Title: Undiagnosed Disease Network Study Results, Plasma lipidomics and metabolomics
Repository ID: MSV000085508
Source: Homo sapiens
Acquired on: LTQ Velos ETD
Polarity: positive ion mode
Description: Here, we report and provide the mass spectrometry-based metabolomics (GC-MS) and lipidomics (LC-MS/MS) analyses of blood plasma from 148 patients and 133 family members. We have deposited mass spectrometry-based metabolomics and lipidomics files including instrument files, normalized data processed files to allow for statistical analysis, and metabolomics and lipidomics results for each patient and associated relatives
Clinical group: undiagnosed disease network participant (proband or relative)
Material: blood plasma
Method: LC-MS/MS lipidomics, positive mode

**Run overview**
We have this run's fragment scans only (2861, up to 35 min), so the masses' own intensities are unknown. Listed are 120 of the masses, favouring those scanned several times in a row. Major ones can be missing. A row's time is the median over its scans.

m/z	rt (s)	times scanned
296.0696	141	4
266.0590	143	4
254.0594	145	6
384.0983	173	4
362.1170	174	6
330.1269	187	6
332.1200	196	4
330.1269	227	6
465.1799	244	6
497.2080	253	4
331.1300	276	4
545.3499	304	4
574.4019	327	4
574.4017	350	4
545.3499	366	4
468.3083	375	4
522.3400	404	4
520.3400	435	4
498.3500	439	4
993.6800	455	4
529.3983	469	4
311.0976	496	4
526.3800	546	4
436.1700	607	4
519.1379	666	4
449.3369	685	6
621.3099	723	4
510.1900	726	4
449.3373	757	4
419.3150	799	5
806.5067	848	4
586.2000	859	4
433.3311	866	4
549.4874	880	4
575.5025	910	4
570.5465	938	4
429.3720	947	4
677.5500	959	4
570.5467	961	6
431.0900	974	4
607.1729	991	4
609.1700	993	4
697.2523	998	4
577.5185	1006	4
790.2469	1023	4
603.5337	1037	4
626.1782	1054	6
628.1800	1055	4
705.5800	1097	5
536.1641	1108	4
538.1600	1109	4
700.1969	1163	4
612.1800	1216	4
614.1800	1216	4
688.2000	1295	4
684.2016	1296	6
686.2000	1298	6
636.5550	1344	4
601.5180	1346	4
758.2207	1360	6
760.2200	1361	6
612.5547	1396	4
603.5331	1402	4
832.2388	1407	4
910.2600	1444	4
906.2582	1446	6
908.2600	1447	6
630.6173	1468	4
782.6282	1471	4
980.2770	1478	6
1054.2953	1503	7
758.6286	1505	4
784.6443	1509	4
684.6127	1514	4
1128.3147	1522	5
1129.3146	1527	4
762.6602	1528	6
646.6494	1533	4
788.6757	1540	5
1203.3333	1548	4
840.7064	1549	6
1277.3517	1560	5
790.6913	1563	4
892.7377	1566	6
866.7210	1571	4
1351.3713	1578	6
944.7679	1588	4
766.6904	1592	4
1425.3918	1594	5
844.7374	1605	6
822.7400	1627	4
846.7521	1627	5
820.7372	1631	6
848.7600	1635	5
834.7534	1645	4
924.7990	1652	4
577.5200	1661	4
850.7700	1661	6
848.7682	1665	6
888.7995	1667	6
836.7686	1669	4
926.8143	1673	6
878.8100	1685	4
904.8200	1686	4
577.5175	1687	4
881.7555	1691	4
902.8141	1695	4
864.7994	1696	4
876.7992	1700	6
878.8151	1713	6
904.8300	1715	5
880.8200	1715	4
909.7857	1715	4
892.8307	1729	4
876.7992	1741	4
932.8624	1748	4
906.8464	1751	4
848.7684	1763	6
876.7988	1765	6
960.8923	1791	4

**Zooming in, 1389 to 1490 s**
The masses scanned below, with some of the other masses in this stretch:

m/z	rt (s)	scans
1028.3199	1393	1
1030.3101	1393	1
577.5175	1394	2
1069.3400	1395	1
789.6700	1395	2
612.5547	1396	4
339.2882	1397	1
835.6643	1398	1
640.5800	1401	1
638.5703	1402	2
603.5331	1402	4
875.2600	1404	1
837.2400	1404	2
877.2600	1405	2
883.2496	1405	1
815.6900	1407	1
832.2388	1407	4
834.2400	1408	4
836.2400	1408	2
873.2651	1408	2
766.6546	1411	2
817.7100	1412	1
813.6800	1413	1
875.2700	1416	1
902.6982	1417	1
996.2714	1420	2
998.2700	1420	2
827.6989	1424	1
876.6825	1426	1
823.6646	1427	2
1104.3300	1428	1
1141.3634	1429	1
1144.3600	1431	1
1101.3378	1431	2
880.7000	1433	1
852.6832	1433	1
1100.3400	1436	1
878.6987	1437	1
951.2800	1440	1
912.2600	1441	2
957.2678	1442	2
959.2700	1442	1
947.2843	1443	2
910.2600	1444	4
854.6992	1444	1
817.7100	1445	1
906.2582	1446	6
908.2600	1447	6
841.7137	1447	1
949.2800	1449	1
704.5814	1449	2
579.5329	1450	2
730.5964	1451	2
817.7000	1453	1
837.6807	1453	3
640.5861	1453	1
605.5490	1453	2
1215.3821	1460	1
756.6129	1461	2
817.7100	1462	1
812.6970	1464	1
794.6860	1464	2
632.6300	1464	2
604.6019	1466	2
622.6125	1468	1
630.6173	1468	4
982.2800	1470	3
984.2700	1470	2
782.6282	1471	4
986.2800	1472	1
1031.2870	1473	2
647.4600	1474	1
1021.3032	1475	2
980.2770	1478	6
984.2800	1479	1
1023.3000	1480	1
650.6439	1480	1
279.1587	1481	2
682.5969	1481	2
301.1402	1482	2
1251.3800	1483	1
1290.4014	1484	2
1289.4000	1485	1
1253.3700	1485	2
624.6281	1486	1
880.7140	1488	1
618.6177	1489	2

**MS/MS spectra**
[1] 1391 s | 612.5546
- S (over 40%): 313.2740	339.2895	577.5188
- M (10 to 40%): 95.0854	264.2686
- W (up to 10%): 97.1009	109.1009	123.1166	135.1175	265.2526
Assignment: The fragments point to diacylglycerol: DG 16:0_18:1, C37H70O5, [M+NH4]+.
Peaks: 95.0854 C7H11+; 97.1009 C7H13+; 109.1009 C8H13+; 123.1166 C9H15+; 135.1175 C10H15+; 264.2686 C18H34N+; 265.2526 C18H33O+; 313.2740 C19H37O3+; 339.2895 C21H39O3+; 577.5188 C37H69O4+ (H2O + NH3 lost)

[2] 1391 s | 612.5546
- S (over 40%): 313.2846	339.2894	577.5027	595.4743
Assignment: The ion is C37H74NO5+.

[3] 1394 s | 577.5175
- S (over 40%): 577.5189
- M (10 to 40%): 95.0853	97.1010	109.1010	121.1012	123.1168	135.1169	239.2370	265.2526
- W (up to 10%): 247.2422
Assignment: Comes out with scan 1, and together they fit one molecule, C37H70O5, as [M+NH4]+ there and [M+H-H2O]+ here. That would make the ion C37H69O4+.
Peaks: 95.0853 C7H11+; 97.1010 C7H13+; 109.1010 C8H13+; 121.1012 C9H13+; 123.1168 C9H15+; 135.1169 C10H15+; 239.2370 C16H31O+; 247.2422 C18H31+; 265.2526 C18H33O+; 577.5189 precursor

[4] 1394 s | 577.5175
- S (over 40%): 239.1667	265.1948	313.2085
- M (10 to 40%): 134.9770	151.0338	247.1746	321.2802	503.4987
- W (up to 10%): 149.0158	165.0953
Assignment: Elutes with scan 1, and together they fit one molecule, C37H70O5, as [M+NH4]+ there and [M+H-H2O]+ here. That would make the ion C37H69O4+.

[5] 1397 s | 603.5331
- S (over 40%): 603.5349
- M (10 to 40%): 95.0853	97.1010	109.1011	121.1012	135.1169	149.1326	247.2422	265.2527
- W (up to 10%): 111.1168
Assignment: C39H71O4+; most likely C39H72O5 as [M+H-H2O]+. No structure assigned. Class: Glycerolipids.
Peaks: 95.0853 C7H11+; 97.1010 C7H13+; 109.1011 C8H13+; 111.1168 C8H15+; 121.1012 C9H13+; 135.1169 C10H15+; 149.1326 C11H17+; 247.2422 C18H31+; 265.2527 C18H33O+; 603.5349 precursor

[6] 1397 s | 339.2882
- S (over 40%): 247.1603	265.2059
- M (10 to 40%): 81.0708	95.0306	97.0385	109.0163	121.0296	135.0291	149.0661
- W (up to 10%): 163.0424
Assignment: Tentative composition C21H39O3+. This scan alone may not settle the call. Much of the strong signal is not assigned to this ion.

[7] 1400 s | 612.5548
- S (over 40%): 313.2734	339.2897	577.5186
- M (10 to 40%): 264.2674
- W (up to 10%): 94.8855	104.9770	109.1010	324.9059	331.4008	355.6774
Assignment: The ion is C37H74NO5+. Class: Glycerolipids.
Peaks: 109.1010 C8H13+; 264.2674 C18H34N+; 313.2734 C19H37O3+; 339.2897 C21H39O3+; 577.5186 C37H69O4+ (H2O + NH3 lost)

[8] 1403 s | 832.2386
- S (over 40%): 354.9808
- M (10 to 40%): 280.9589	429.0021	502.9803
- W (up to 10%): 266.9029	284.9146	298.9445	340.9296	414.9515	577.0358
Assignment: Likely siloxane background ion. This scan alone may not settle the call.

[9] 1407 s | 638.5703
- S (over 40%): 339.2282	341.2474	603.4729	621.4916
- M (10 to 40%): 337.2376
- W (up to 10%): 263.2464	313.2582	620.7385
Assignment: Tentative composition C39H76NO5+. This scan alone may not settle the call. Much of the strong signal is not assigned to this ion.

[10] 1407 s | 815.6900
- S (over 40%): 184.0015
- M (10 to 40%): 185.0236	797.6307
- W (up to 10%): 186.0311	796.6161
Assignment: A weak lead: SM 42:2;O2, C47H93N2O6P, [M+H]+. The selected precursor is its M+2 isotope peak.

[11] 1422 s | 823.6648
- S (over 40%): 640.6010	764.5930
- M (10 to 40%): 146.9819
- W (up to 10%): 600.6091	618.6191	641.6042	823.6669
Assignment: C46H93N2NaO6P+; most likely C46H93N2O6P as [M+Na]+. No structure assigned. Class: Sphingolipids.
Peaks: 146.9819 C2H5NaO4P+; 764.5930 C43H84NNaO6P+ (C3H9N lost); 823.6669 precursor

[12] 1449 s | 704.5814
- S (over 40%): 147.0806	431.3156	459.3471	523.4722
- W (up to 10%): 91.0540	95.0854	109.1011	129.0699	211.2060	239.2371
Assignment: C43H78NO6+; most likely C43H74O6 as [M+NH4]+. No structure assigned. Class: Glycerolipids.
Peaks: 91.0540 C7H7+; 95.0854 C7H11+; 109.1011 C8H13+; 129.0699 C10H9+; 147.0806 C10H11O+; 211.2060 C14H27O+; 239.2371 C16H31O+; 431.3156 C27H43O4+; 459.3471 C29H47O4+; 523.4722 C33H63O4+
Possible structures for C43H74O6 [M+NH4]+ (probability): CCCCCCCCCCCCCCCC(=O)OCC(COC(=O)CCCCCCCCCCCCC)OC(=O)CCCc1ccccc1 (in silico) (0.08); CCCCCCCCCCCCCCCC(=O)OC(COC(=O)CCCCCCCCCCCCC)COC(=O)CCCc1ccccc1 (in silico) (0.05); CCCCCCCCCCCCCCCC(=O)OCC(COC(=O)CCCc1ccccc1)OC(=O)CCCCCCCCCCCCC (in silico) (0.03); other (0.84)

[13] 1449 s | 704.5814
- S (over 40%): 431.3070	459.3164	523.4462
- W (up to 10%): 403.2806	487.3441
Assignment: The ion is C43H78NO6+. This scan alone may not settle the call. Much of the strong signal is not assigned to this ion.

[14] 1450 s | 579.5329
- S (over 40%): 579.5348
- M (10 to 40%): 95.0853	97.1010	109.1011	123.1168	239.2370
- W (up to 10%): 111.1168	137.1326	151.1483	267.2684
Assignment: The ion is C37H71O4+. Class: Glycerolipids.
Peaks: 95.0853 C7H11+; 97.1010 C7H13+; 109.1011 C8H13+; 111.1168 C8H15+; 123.1168 C9H15+; 137.1326 C10H17+; 151.1483 C11H19+; 239.2370 C16H31O+; 267.2684 C18H35O+; 579.5348 precursor

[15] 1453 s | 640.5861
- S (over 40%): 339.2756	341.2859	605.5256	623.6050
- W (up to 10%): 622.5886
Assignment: Tentative composition C39H78NO5+. Much of the strong signal is not assigned to this ion.

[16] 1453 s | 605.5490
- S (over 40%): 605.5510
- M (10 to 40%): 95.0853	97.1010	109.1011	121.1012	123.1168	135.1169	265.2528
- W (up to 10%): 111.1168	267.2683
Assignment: The ion is C39H73O4+. Class: Glycerolipids.
Peaks: 95.0853 C7H11+; 97.1010 C7H13+; 109.1011 C8H13+; 111.1168 C8H15+; 121.1012 C9H13+; 123.1168 C9H15+; 135.1169 C10H15+; 265.2528 C18H33O+; 267.2683 C18H35O+; 605.5510 precursor

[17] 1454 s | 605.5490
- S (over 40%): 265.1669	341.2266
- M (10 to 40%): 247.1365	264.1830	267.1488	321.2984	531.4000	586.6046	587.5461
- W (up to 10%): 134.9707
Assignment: The ion is C39H73O4+. This scan alone may not settle the call. Much of the strong signal is not assigned to this ion.

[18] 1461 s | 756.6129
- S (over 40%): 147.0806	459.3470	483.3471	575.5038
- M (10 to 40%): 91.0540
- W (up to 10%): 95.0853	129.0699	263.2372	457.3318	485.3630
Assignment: C47H82NO6+; most likely C47H78O6 as [M+NH4]+. No structure assigned. Class: Glycerolipids.
Peaks: 91.0540 C7H7+; 95.0853 C7H11+; 129.0699 C10H9+; 147.0806 C10H11O+; 263.2372 C18H31O+; 457.3318 C29H45O4+; 459.3470 C29H47O4+; 483.3471 C31H47O4+; 485.3630 C31H49O4+; 575.5038 C37H67O4+
Possible structures for C47H78O6 [M+NH4]+ (probability): CCCCCC=CCC=CCCCCCCCC(=O)OCC(COC(=O)CCCc1ccccc1)OC(=O)CCCCCCCCCCCCCCC (in silico) (0.08); CCCCCC=CCC=CCCCCCCCC(=O)OC(COC(=O)CCCCCCCCCCCCCCC)COC(=O)CCCc1ccccc1 (in silico) (0.05); other (0.87)

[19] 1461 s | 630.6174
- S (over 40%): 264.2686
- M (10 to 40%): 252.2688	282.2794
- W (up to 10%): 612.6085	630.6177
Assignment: Lipid: Cer 18:1;O2/24:1 (C42H81NO3, [M+H-H2O]+). Double-bond positions are not determined.
Peaks: 252.2688 C17H34N+; 264.2686 C18H34N+; 282.2794 C18H36NO+; 630.6177 precursor

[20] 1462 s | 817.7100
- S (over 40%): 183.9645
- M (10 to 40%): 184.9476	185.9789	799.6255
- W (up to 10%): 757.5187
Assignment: Tentative composition C47H98N2O6P+. This scan alone may not settle the call. Much of the strong signal is not assigned to this ion.

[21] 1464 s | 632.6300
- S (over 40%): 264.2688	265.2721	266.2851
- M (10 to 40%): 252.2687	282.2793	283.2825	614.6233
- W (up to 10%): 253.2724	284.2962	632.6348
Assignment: Fragments are those of a ceramide. Mass fits Cer 18:1;O2/24:0, C42H83NO3, as [M+H-H2O]+. Double-bond positions are not determined.
Peaks: 252.2687 C17H34N+; 264.2688 C18H34N+; 266.2851 C18H36N+; 282.2793 C18H36NO+; 284.2962 C18H38NO+; 614.6233 C42H80NO+ (H2O lost); 632.6348 precursor

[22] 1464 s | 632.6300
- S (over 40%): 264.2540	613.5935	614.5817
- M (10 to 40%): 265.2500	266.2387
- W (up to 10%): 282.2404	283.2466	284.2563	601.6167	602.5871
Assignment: The ion is C42H82NO2+. This scan alone may not settle the call. Much of the strong signal is not assigned to this ion.

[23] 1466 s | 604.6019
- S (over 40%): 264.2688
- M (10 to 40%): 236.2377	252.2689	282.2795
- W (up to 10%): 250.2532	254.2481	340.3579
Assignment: ceramide; Cer 18:1;O2/22:0; C40H79NO3; [M+H-H2O]+.
Peaks: 236.2377 C16H30N+; 252.2689 C17H34N+; 264.2688 C18H34N+; 282.2795 C18H36NO+

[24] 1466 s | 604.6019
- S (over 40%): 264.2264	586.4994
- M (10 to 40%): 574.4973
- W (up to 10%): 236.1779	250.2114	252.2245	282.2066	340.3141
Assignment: The ion is C40H78NO2+. This scan alone may not settle the call. Much of the strong signal is not assigned to this ion.

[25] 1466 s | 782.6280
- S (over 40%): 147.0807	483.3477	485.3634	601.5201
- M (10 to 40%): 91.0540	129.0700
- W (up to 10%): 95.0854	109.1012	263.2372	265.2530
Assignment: C49H84NO6+; most likely C49H80O6 as [M+NH4]+. No structure assigned. Class: Glycerolipids.
Peaks: 91.0540 C7H7+; 95.0854 C7H11+; 109.1012 C8H13+; 129.0700 C10H9+; 147.0807 C10H11O+; 263.2372 C18H31O+; 265.2530 C18H33O+; 483.3477 C31H47O4+; 485.3634 C31H49O4+; 601.5201 C39H69O4+
Possible structures for C49H80O6 [M+NH4]+ (probability): CCCCCC=CCC=CCCCCCCCC(=O)OC(COC(=O)CCCCCCCC=CCCCCCCCC)COC(=O)CCCc1ccccc1 (in silico) (0.12); CCCCCC=CCC=CCCCCCCCC(=O)OCC(COC(=O)CCCCCCCC=CCCCCCCCC)OC(=O)CCCc1ccccc1 (in silico) (0.03); other (0.85)

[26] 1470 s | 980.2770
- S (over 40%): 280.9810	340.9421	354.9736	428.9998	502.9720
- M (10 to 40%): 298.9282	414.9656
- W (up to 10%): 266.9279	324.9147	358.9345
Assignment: Likely siloxane background ion. This scan alone may not settle the call.

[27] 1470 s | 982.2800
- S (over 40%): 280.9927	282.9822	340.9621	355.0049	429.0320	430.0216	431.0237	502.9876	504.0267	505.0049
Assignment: Tentative composition C43H52NO25+. This scan alone may not settle the call.
Peaks: 282.9822 C6H5NO12+•; 429.0320 C16H13O14+; 431.0237 C19H11O12+

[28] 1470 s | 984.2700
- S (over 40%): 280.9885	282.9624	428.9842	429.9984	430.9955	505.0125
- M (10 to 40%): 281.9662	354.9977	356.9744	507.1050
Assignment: Likely siloxane background ion. This scan alone may not settle the call.

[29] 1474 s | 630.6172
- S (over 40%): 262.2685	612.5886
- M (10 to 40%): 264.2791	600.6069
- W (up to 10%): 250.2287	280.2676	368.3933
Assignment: Likely inorganic or metal-containing ion.

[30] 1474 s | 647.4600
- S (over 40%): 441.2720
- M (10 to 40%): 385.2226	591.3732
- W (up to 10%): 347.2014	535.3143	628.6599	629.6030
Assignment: Tentative composition C42H64O3P+. This scan alone may not settle the call. Much of the strong signal is not assigned to this ion.

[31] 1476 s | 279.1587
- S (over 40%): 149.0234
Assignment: C16H23O4+; most likely C16H22O4 as [M+H]+. No structure assigned. Class: Benzene and substituted derivatives.
Peaks: 149.0234 C8H5O3+
Possible structures for C16H22O4 [M+H]+ (probability): Dibutyl phthalate, CCCCOC(=O)c1ccccc1C(=O)OCCCC (0.27); Diisobutyl phthalate, CC(C)COC(=O)c1ccccc1C(=O)OCC(C)C (0.08); Octyl hydrogen phthalate, CCCCCCCCOC(=O)c1ccccc1C(=O)O (0.07); other (0.58)

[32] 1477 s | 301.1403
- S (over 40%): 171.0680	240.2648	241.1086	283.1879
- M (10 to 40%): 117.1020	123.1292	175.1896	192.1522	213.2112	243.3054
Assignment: The ion is C16H22NaO4+. Another ion of the same compound would help confirm this. Much of the strong signal is not assigned to this ion.

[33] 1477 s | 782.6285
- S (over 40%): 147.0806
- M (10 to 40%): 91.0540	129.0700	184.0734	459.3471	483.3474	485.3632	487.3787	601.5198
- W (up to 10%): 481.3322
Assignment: C49H84NO6+; most likely C49H80O6 as [M+NH4]+. No structure assigned. Class: Glycerolipids.
Peaks: 91.0540 C7H7+; 129.0700 C10H9+; 147.0806 C10H11O+; 459.3471 C29H47O4+; 481.3322 C31H45O4+; 483.3474 C31H47O4+; 485.3632 C31H49O4+; 487.3787 C31H51O4+; 601.5198 C39H69O4+
Possible structures for C49H80O6 [M+NH4]+ (probability): CCCCCC=CCC=CCCCCCCCC(=O)OC(COC(=O)CCCCCCCC=CCCCCCCCC)COC(=O)CCCc1ccccc1 (in silico) (0.12); CCCCCC=CCC=CCCCCCCCC(=O)OCC(COC(=O)CCCCCCCC=CCCCCCCCC)OC(=O)CCCc1ccccc1 (in silico) (0.03); other (0.85)

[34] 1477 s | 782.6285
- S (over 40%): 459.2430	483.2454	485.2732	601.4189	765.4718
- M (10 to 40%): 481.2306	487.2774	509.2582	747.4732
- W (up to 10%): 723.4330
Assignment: The ion is C49H84NO6+. This scan alone may not settle the call. Much of the strong signal is not assigned to this ion.

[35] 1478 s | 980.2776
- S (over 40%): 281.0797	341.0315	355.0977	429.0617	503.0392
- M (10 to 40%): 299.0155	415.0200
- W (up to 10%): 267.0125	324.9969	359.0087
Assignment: Likely siloxane background ion. This scan alone may not settle the call.

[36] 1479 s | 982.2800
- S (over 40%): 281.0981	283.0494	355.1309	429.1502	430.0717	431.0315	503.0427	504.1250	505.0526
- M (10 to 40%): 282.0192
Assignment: Tentative composition C43H52NO25+. This scan alone may not settle the call.
Peaks: 429.1502 C30H21O3+; 431.0315 C12H15O17+; 504.1250 C34H18NO4+

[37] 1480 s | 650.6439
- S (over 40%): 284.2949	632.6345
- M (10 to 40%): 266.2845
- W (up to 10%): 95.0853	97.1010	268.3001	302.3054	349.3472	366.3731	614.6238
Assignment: A weak lead: Cer 42:1;O2, C42H83NO3, [M+H]+.
Peaks: 266.2845 C18H36N+; 268.3001 C18H38N+; 284.2949 C18H38NO+; 302.3054 C18H40NO2+; 614.6238 C42H80NO+ (2 H2O lost); 632.6345 C42H82NO2+ (H2O lost)

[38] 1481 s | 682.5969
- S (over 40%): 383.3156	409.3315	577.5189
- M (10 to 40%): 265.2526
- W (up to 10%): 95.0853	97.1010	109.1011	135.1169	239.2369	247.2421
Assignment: triacylglycerol; TG 38:1; C41H76O6; [M+NH4]+. Only the total of carbons and double bonds is known.
Peaks: 95.0853 C7H11+; 97.1010 C7H13+; 109.1011 C8H13+; 135.1169 C10H15+; 239.2369 C16H31O+; 247.2421 C18H31+; 265.2526 C18H33O+; 383.3156 C23H43O4+; 409.3315 C25H45O4+; 577.5189 C37H69O4+

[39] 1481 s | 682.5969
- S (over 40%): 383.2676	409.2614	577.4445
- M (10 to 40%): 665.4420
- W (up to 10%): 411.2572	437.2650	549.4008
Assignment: The ion is C41H80NO6+. This scan alone may not settle the call. Much of the strong signal is not assigned to this ion.

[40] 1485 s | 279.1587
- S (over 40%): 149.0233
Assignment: C16H23O4+; most likely C16H22O4 as [M+H]+. No structure assigned. Class: Benzene and substituted derivatives.
Peaks: 149.0233 C8H5O3+
Possible structures for C16H22O4 [M+H]+ (probability): Dibutyl phthalate, CCCCOC(=O)c1ccccc1C(=O)OCCCC (0.27); Diisobutyl phthalate, CC(C)COC(=O)c1ccccc1C(=O)OCC(C)C (0.07); Octyl hydrogen phthalate, CCCCCCCCOC(=O)c1ccccc1C(=O)O (0.07); other (0.59)

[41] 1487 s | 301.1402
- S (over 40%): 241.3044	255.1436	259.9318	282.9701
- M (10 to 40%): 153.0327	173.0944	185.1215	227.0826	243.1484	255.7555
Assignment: The ion is C16H22NaO4+. Another ion of the same compound would help confirm this. Much of the strong signal is not assigned to this ion.

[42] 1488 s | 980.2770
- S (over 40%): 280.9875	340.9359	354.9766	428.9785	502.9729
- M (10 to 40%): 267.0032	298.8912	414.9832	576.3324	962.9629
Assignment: Likely siloxane background ion. This scan alone may not settle the call.

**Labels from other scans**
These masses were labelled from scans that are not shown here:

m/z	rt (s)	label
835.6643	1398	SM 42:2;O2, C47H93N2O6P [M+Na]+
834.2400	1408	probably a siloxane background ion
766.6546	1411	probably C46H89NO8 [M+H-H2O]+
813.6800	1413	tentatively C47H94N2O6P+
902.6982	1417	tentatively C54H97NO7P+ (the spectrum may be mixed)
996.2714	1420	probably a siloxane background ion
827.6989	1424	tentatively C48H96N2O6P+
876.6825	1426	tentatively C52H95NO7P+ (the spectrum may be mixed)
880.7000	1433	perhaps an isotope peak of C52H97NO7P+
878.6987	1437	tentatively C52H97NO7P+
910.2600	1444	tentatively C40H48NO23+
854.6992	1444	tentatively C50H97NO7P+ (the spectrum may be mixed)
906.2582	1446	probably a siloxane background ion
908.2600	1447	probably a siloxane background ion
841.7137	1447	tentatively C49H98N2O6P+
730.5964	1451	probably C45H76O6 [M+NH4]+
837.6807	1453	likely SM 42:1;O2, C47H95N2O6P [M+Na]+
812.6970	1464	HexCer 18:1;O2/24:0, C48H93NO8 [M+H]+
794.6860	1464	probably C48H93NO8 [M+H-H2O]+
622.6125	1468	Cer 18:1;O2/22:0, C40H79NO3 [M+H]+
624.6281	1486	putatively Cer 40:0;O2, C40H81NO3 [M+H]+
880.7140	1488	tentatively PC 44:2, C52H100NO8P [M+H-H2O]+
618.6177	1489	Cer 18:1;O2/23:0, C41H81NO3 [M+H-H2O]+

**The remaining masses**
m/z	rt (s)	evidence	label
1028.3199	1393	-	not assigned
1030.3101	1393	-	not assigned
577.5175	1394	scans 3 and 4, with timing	probably [M+H-H2O]+ of the molecule that gives 612.5547 (DG 16:0_18:1)
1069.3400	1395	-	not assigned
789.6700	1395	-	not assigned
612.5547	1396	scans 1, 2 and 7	DG 16:0_18:1, C37H70O5 [M+NH4]+
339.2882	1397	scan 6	tentatively C21H39O3+ (the spectrum may be mixed)
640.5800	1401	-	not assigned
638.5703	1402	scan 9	tentatively C39H76NO5+ (the spectrum may be mixed)
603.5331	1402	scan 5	probably C39H72O5 [M+H-H2O]+
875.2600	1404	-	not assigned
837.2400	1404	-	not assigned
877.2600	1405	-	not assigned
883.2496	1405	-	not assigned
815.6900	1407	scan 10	perhaps an isotope peak of C47H94N2O6P+
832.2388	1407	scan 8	probably a siloxane background ion
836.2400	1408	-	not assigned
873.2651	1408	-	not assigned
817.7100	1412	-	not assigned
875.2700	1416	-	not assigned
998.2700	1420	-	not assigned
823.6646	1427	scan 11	probably C46H93N2O6P [M+Na]+
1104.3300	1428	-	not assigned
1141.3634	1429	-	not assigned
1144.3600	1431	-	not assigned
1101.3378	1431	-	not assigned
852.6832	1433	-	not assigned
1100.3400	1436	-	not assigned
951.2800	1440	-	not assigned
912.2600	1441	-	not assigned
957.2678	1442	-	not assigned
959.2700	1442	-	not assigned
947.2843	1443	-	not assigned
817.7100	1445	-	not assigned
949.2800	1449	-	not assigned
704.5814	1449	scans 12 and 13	probably C43H74O6 [M+NH4]+
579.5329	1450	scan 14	C37H71O4+
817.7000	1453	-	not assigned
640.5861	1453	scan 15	tentatively C39H78NO5+ (the spectrum may be mixed)
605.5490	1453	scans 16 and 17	C39H73O4+
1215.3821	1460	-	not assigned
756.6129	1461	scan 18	probably C47H78O6 [M+NH4]+
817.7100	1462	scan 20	tentatively C47H98N2O6P+ (the spectrum may be mixed)
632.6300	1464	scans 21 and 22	Cer 18:1;O2/24:0, C42H83NO3 [M+H-H2O]+
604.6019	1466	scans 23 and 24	Cer 18:1;O2/22:0, C40H79NO3 [M+H-H2O]+
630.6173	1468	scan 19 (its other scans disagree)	Cer 18:1;O2/24:1, C42H81NO3 [M+H-H2O]+
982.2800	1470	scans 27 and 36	tentatively C43H52NO25+
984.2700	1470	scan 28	probably a siloxane background ion
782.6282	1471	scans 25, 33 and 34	probably C49H80O6 [M+NH4]+
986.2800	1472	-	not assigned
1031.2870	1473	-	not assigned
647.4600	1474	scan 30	tentatively C42H64O3P+ (the spectrum may be mixed)
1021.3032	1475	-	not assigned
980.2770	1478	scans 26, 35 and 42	probably a siloxane background ion
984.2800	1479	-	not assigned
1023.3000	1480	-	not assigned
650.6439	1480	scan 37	tentatively Cer 42:1;O2, C42H83NO3 [M+H]+
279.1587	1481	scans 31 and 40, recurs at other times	probably C16H22O4 [M+H]+ (perhaps background, or a peak's tail)
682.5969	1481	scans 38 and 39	TG 38:1, C41H76O6 [M+NH4]+
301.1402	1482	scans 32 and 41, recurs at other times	probably C16H22NaO4+ (the spectrum may be mixed) (perhaps background, or a peak's tail)
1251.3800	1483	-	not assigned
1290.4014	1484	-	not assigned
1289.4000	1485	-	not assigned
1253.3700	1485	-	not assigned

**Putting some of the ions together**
- At 1396 s, 2 masses probably come from one molecule, DG 16:0_18:1 (C37H70O5): 612.5547 [M+NH4]+ and 577.5175 [M+H-H2O]+.